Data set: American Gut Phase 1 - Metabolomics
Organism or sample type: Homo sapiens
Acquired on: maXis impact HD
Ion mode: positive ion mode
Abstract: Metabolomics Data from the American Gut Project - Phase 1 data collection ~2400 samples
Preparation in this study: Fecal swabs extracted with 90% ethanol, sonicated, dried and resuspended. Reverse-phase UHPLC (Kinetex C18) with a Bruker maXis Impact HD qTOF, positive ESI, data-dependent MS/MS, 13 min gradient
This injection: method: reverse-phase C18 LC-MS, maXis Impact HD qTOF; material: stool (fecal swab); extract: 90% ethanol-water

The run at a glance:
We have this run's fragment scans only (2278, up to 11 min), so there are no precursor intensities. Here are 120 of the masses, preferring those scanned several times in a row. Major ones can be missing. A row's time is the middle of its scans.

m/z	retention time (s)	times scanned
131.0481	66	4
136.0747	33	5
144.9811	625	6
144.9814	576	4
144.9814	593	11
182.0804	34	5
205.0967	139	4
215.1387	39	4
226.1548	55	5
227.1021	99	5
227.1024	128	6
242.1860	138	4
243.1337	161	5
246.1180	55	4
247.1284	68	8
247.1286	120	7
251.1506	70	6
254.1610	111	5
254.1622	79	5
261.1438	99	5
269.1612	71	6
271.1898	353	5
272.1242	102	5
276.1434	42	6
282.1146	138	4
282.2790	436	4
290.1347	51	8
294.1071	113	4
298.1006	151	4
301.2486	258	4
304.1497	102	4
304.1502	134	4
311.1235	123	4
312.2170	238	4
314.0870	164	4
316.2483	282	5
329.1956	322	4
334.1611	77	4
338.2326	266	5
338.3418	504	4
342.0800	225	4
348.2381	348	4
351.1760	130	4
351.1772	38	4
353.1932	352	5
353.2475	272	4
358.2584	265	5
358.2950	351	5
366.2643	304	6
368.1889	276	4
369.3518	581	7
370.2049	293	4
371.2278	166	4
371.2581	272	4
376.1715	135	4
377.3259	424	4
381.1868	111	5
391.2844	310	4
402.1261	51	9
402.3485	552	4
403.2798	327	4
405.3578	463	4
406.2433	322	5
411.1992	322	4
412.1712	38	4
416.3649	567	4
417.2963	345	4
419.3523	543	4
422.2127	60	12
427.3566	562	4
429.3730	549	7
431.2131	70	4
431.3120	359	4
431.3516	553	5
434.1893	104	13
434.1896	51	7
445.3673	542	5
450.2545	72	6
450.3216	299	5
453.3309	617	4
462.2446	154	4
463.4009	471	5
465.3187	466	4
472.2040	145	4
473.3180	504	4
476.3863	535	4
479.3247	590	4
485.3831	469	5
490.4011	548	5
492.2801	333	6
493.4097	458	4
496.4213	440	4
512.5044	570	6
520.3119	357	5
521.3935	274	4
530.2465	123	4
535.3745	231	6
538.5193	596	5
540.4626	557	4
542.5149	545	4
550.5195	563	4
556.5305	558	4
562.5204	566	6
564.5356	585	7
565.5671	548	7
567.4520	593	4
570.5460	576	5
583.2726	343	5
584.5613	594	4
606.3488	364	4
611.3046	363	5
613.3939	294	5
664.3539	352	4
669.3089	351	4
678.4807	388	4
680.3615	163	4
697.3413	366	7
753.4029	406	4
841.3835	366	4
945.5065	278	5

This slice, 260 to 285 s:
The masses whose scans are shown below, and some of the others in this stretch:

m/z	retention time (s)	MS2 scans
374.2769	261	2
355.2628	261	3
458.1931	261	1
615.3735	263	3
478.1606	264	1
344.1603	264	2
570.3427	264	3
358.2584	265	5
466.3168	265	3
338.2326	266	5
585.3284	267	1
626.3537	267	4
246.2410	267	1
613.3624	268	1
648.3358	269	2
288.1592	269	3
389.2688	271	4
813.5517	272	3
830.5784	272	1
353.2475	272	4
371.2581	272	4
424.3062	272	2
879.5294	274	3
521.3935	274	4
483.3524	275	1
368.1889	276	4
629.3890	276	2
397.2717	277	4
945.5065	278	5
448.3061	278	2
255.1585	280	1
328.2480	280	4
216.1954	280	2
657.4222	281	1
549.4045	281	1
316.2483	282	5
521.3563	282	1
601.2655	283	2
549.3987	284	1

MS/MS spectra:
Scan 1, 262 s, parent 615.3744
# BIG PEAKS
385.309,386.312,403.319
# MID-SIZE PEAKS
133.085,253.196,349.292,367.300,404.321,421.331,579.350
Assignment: C32H55O11+; most likely C32H54O11 as [M+H]+. No structure assigned.

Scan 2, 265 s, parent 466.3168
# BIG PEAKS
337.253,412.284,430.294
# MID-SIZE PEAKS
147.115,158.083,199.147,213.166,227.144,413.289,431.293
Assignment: Level 3: C26H43NO6 | [M+H]+ | glycocholic acid or isomer | CC(CCC(=O)NCC(=O)O)C1CCC2C3C(O)CC4CC(O)CCC4(C)C3CC(O)C12C Ambiguous: glycohyocholic acid (CC(CCC(=O)NCC(=O)O)C1CCC2C3C(O)C(O)C4CC(O)CCC4(C)C3CCC12C) fits too.

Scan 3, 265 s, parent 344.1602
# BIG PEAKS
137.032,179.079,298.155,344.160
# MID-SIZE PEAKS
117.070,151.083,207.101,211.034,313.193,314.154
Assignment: Mass differences fit CH2O2 to 298.155. Fragment formulas: 298.155 C17H20N3O2+, 207.101 C12H15O3+, 117.070 C9H9+. Tentative composition C18H22N3O4+.

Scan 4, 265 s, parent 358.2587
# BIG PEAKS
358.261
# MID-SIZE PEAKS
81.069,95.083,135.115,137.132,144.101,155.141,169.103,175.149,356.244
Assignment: Fragments with one fitting formula: 137.132 C10H17+, 81.069 C6H9+.

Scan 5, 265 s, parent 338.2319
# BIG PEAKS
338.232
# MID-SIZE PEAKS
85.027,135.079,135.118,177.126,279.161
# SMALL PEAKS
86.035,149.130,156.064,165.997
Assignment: Tentative composition C19H32NO4+.

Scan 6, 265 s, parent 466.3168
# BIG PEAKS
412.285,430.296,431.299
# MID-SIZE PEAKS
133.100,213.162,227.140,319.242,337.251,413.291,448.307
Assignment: Mass differences fit 3 H2O to 412.285. Likely glycocholic acid, CC(CCC(=O)NCC(=O)O)C1CCC2C3C(O)CC4CC(O)CCC4(C)C3CC(O)C12C (C26H43NO6, [M+H]+).

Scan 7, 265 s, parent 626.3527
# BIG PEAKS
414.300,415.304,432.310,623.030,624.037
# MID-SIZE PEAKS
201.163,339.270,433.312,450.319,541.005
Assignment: Mass differences fit C6H8O6 to 450.319. C32H52NO11+; most likely C32H51NO11 as [M+H]+. No structure assigned. Class: Steroids and steroid derivatives.

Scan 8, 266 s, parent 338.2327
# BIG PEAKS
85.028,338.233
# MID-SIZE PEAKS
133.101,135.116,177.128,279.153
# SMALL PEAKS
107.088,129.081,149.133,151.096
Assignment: Fragments with one fitting formula: 135.116 C10H15+, 133.101 C10H13+, 85.028 C4H5O2+.

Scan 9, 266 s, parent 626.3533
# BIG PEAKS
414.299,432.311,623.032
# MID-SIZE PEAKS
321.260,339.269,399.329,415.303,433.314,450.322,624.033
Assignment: C32H52NO11+; most likely C32H51NO11 as [M+H]+. No structure assigned.

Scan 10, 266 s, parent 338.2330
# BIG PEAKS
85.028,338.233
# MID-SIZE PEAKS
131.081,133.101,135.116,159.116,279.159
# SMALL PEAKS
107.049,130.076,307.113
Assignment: Mass differences fit C3H9N to 279.159. Ranked ion formulas (unconfirmed): C19H32NO4+, score 0.61. Under C19H32NO4+: fragments: 279.159 C16H23O4+, 135.116 C10H15+, 85.028 C4H5O2+.

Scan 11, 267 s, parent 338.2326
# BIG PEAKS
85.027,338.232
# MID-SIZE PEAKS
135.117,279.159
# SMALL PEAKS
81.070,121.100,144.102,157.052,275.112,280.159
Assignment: Fragment formulas: 279.159 C16H23O4+, 144.102 C7H14NO2+, 135.117 C10H15+, 121.100 C9H13+, 85.027 C4H5O2+, 81.070 C6H9+. [M+H]+ of CAR 12:3, C19H31NO4 (rule-based lipid annotation). Double-bond position and branching are not determined.

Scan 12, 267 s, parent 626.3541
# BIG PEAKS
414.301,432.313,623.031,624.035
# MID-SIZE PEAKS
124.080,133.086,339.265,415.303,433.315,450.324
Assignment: Composition C32H52NO11+; not identified further. This scan alone may not settle the call.

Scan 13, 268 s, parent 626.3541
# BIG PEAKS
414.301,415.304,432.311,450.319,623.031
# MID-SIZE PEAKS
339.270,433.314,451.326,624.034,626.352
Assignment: Mass differences fit C6H8O6 to 450.319. Assigned product ions: 451.326 C23H47O8+, 450.319 C26H44NO5+. C32H52NO11+; most likely C32H51NO11 as [M+H]+. No structure assigned.

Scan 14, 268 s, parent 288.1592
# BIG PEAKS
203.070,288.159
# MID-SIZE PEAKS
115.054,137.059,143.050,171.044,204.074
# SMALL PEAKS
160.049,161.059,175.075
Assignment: Composition C17H22NO3+; not identified further. Class: Phenols.

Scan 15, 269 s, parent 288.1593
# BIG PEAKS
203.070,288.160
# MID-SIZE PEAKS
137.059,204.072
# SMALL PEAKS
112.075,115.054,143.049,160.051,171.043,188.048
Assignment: Composition C17H22NO3+; not identified further.

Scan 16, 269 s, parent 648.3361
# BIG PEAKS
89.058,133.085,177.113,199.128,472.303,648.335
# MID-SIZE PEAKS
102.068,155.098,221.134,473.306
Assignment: Comes out with scan 7, and the two masses fit one molecule, C32H51NO11, as [M+H]+ there and [M+Na]+ here. The ion is then C32H51NNaO11+.

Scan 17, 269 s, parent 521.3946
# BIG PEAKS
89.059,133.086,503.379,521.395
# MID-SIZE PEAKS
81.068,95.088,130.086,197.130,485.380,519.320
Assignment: Tentative composition C30H53N2O5+. This scan alone may not settle the call.

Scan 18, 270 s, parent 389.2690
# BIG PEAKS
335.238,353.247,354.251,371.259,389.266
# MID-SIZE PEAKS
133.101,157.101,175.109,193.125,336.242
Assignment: Mass differences fit 2 H2O to 353.247. Assigned product ions: 353.247 C24H33O2+, 133.101 C10H13+. Composition C24H37O4+; not identified further. Possibly formed in the source.

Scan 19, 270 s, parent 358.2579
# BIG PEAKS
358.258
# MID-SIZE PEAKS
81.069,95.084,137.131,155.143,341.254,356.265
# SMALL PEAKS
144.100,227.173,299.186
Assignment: Tentative composition C19H36NO5+. This scan alone may not settle the call.

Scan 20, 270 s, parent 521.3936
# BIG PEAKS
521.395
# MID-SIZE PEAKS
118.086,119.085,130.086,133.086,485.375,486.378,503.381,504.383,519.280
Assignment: Mass differences fit H2O to 503.381. Fragments: 503.381 C30H51N2O4+, 130.086 C6H12NO2+, 119.085 C9H11+, 118.086 C5H12NO2+. Composition C30H53N2O5+; not identified further.

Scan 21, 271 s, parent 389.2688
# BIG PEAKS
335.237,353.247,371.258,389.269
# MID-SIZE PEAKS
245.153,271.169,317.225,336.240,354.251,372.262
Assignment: Composition C24H37O4+; not identified further. Possibly formed in the source.

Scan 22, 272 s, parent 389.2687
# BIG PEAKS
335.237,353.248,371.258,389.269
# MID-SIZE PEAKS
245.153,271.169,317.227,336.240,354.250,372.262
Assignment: Mass differences fit H2O to 371.258, 3 H2O to 335.237. Fragment formulas: 371.258 C24H35O3+, 335.237 C24H31O+, 245.153 C16H21O2+. Composition C24H37O4+; not identified further. Possibly formed in the source.

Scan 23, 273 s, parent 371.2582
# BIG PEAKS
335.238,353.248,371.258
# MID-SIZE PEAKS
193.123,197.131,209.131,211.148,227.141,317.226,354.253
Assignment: Composition C24H35O3+; not identified further. This scan alone may not settle the call.

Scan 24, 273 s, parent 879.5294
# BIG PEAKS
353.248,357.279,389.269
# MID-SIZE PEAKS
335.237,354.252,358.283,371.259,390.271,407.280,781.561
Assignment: Fragment formulas: 781.561 C48H77O8+, 371.259 C21H39O3S+, 353.248 C21H37O2S+. Tentative composition C48H79O12S+.

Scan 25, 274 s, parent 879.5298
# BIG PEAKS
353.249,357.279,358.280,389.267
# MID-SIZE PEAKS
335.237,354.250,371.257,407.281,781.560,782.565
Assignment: Assigned ions: 357.279 C21H41O2S+, 353.249 C21H37O2S+. Tentative composition C48H79O12S+.

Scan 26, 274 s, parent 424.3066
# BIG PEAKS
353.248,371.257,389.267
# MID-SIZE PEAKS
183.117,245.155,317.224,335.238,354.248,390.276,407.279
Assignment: Mass differences fit H2O + NH3 to 389.267. Composition C24H42NO5+; not identified further.

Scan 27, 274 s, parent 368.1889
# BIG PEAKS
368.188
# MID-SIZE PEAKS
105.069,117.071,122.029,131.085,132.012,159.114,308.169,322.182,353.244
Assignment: Mass differences fit CH2O2 to 322.182. Composition C19H30NO4S+; not identified further. This scan alone may not settle the call.

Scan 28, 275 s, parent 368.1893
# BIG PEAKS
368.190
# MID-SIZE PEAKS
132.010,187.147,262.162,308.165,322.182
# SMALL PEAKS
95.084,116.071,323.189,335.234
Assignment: Mass differences fit CH2O2 to 322.182. Ranked ion formulas (unconfirmed): C19H30NO4S+, score 0.39.

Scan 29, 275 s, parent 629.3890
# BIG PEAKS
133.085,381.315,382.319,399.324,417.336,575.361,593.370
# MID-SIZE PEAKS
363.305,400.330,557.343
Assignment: Peaks explained: 417.336 C27H45O3+, 399.324 C27H43O2+, 133.085 C6H13O3+. C33H57O11+; most likely C33H56O11 as [M+H]+. No structure assigned.

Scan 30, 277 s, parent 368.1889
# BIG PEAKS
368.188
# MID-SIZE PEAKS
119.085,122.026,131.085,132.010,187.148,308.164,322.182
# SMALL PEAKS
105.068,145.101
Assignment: Mass differences fit CH2O2 to 322.182. Tentative composition C19H30NO4S+.

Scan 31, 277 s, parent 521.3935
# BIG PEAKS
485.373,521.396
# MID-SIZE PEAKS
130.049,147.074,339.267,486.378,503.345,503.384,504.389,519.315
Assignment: Fragments with one fitting formula: 130.049 C5H8NO3+.

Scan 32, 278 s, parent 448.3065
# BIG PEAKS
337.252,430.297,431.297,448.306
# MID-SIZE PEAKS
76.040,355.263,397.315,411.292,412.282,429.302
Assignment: Composition C26H42NO5+; not identified further. This scan alone may not settle the call.

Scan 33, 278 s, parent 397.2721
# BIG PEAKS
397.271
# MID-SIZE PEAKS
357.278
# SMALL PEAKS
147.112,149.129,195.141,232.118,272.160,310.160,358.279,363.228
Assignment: Tentative composition C24H38NaO3+. This scan alone may not settle the call.

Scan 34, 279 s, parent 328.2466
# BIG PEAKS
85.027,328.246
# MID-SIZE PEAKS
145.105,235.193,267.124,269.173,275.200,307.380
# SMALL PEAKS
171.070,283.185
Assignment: Mass differences fit C3H9N to 269.173. Composition C18H34NO4+; not identified further. This scan alone may not settle the call.

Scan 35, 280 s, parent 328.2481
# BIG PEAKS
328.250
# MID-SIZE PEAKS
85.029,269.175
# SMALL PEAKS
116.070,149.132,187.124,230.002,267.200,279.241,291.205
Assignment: Fragments with one fitting formula: 149.132 C11H17+, 116.070 C5H10NO2+, 85.029 C4H5O2+.

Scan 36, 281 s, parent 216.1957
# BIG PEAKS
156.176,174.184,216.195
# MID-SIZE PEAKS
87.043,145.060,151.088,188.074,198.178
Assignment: Mass differences fit C2H2O to 174.184. Composition C12H26NO2+; not identified further. This scan alone may not settle the call.

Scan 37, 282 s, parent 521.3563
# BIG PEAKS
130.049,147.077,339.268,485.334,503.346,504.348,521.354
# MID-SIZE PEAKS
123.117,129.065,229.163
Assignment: Mass differences fit 2 H2O to 485.334. Tentatively Gln-DCA, CC(CCC(=O)NC(CCC(N)=O)C(=O)O)C1CCC2C3CCC4CC(O)CCC4(C)C3CC(O)C12C or a related isomer (C29H48N2O6, [M+H]+). Class: Steroids and steroid derivatives.
Ranked candidates for C29H48N2O6 [M+H]+:
16% Gln-DCA, CC(CCC(=O)NC(CCC(N)=O)C(=O)O)C1CCC2C3CCC4CC(O)CCC4(C)C3CC(O)C12C
84% other

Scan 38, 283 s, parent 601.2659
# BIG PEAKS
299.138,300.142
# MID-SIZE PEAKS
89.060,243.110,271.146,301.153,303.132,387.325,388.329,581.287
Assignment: Fragments: 303.132 C16H19N2O4+, 301.153 C17H21N2O3+, 299.138 C17H19N2O3+, 271.146 C21H19+. Tentative composition C33H37N4O7+. Class: Tetrapyrroles and derivatives.

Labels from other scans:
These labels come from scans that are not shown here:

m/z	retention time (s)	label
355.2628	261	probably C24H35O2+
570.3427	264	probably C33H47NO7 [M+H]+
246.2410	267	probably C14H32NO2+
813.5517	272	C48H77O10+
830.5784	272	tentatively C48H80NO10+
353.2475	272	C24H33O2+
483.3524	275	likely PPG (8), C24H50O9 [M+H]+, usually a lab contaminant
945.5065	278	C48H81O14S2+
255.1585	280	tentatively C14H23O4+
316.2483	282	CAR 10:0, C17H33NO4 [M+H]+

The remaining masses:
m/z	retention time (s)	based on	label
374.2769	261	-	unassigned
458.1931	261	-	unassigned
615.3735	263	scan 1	probably C32H54O11 [M+H]+
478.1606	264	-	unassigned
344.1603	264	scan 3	tentatively C18H22N3O4+
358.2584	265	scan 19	tentatively C19H36NO5+
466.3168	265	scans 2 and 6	likely glycocholic acid, C26H43NO6 [M+H]+
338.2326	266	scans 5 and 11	CAR 12:3, C19H31NO4 [M+H]+
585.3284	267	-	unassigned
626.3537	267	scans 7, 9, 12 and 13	probably C32H51NO11 [M+H]+
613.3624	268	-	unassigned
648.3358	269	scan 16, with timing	probably [M+Na]+ of the molecule that gives 626.3537 (C32H51NO11)
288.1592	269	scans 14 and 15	C17H22NO3+
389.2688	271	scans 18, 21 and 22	probably C24H37O4+
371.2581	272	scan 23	probably C24H35O3+
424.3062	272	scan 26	probably C24H42NO5+
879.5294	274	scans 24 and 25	tentatively C48H79O12S+
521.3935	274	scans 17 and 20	tentatively C30H53N2O5+
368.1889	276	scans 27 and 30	probably C19H30NO4S+
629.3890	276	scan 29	probably C33H56O11 [M+H]+
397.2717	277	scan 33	tentatively C24H38NaO3+
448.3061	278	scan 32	probably C26H42NO5+
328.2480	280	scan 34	probably C18H34NO4+
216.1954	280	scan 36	probably C12H26NO2+
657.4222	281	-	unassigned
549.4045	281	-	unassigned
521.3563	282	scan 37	tentatively Gln-DCA or an isomer, C29H48N2O6 [M+H]+
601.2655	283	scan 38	tentatively C33H37N4O7+
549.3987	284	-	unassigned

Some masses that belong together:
- At 267 s, 2 masses probably come from one molecule, C32H51NO11: 626.3537 [M+H]+ and 648.3358 [M+Na]+.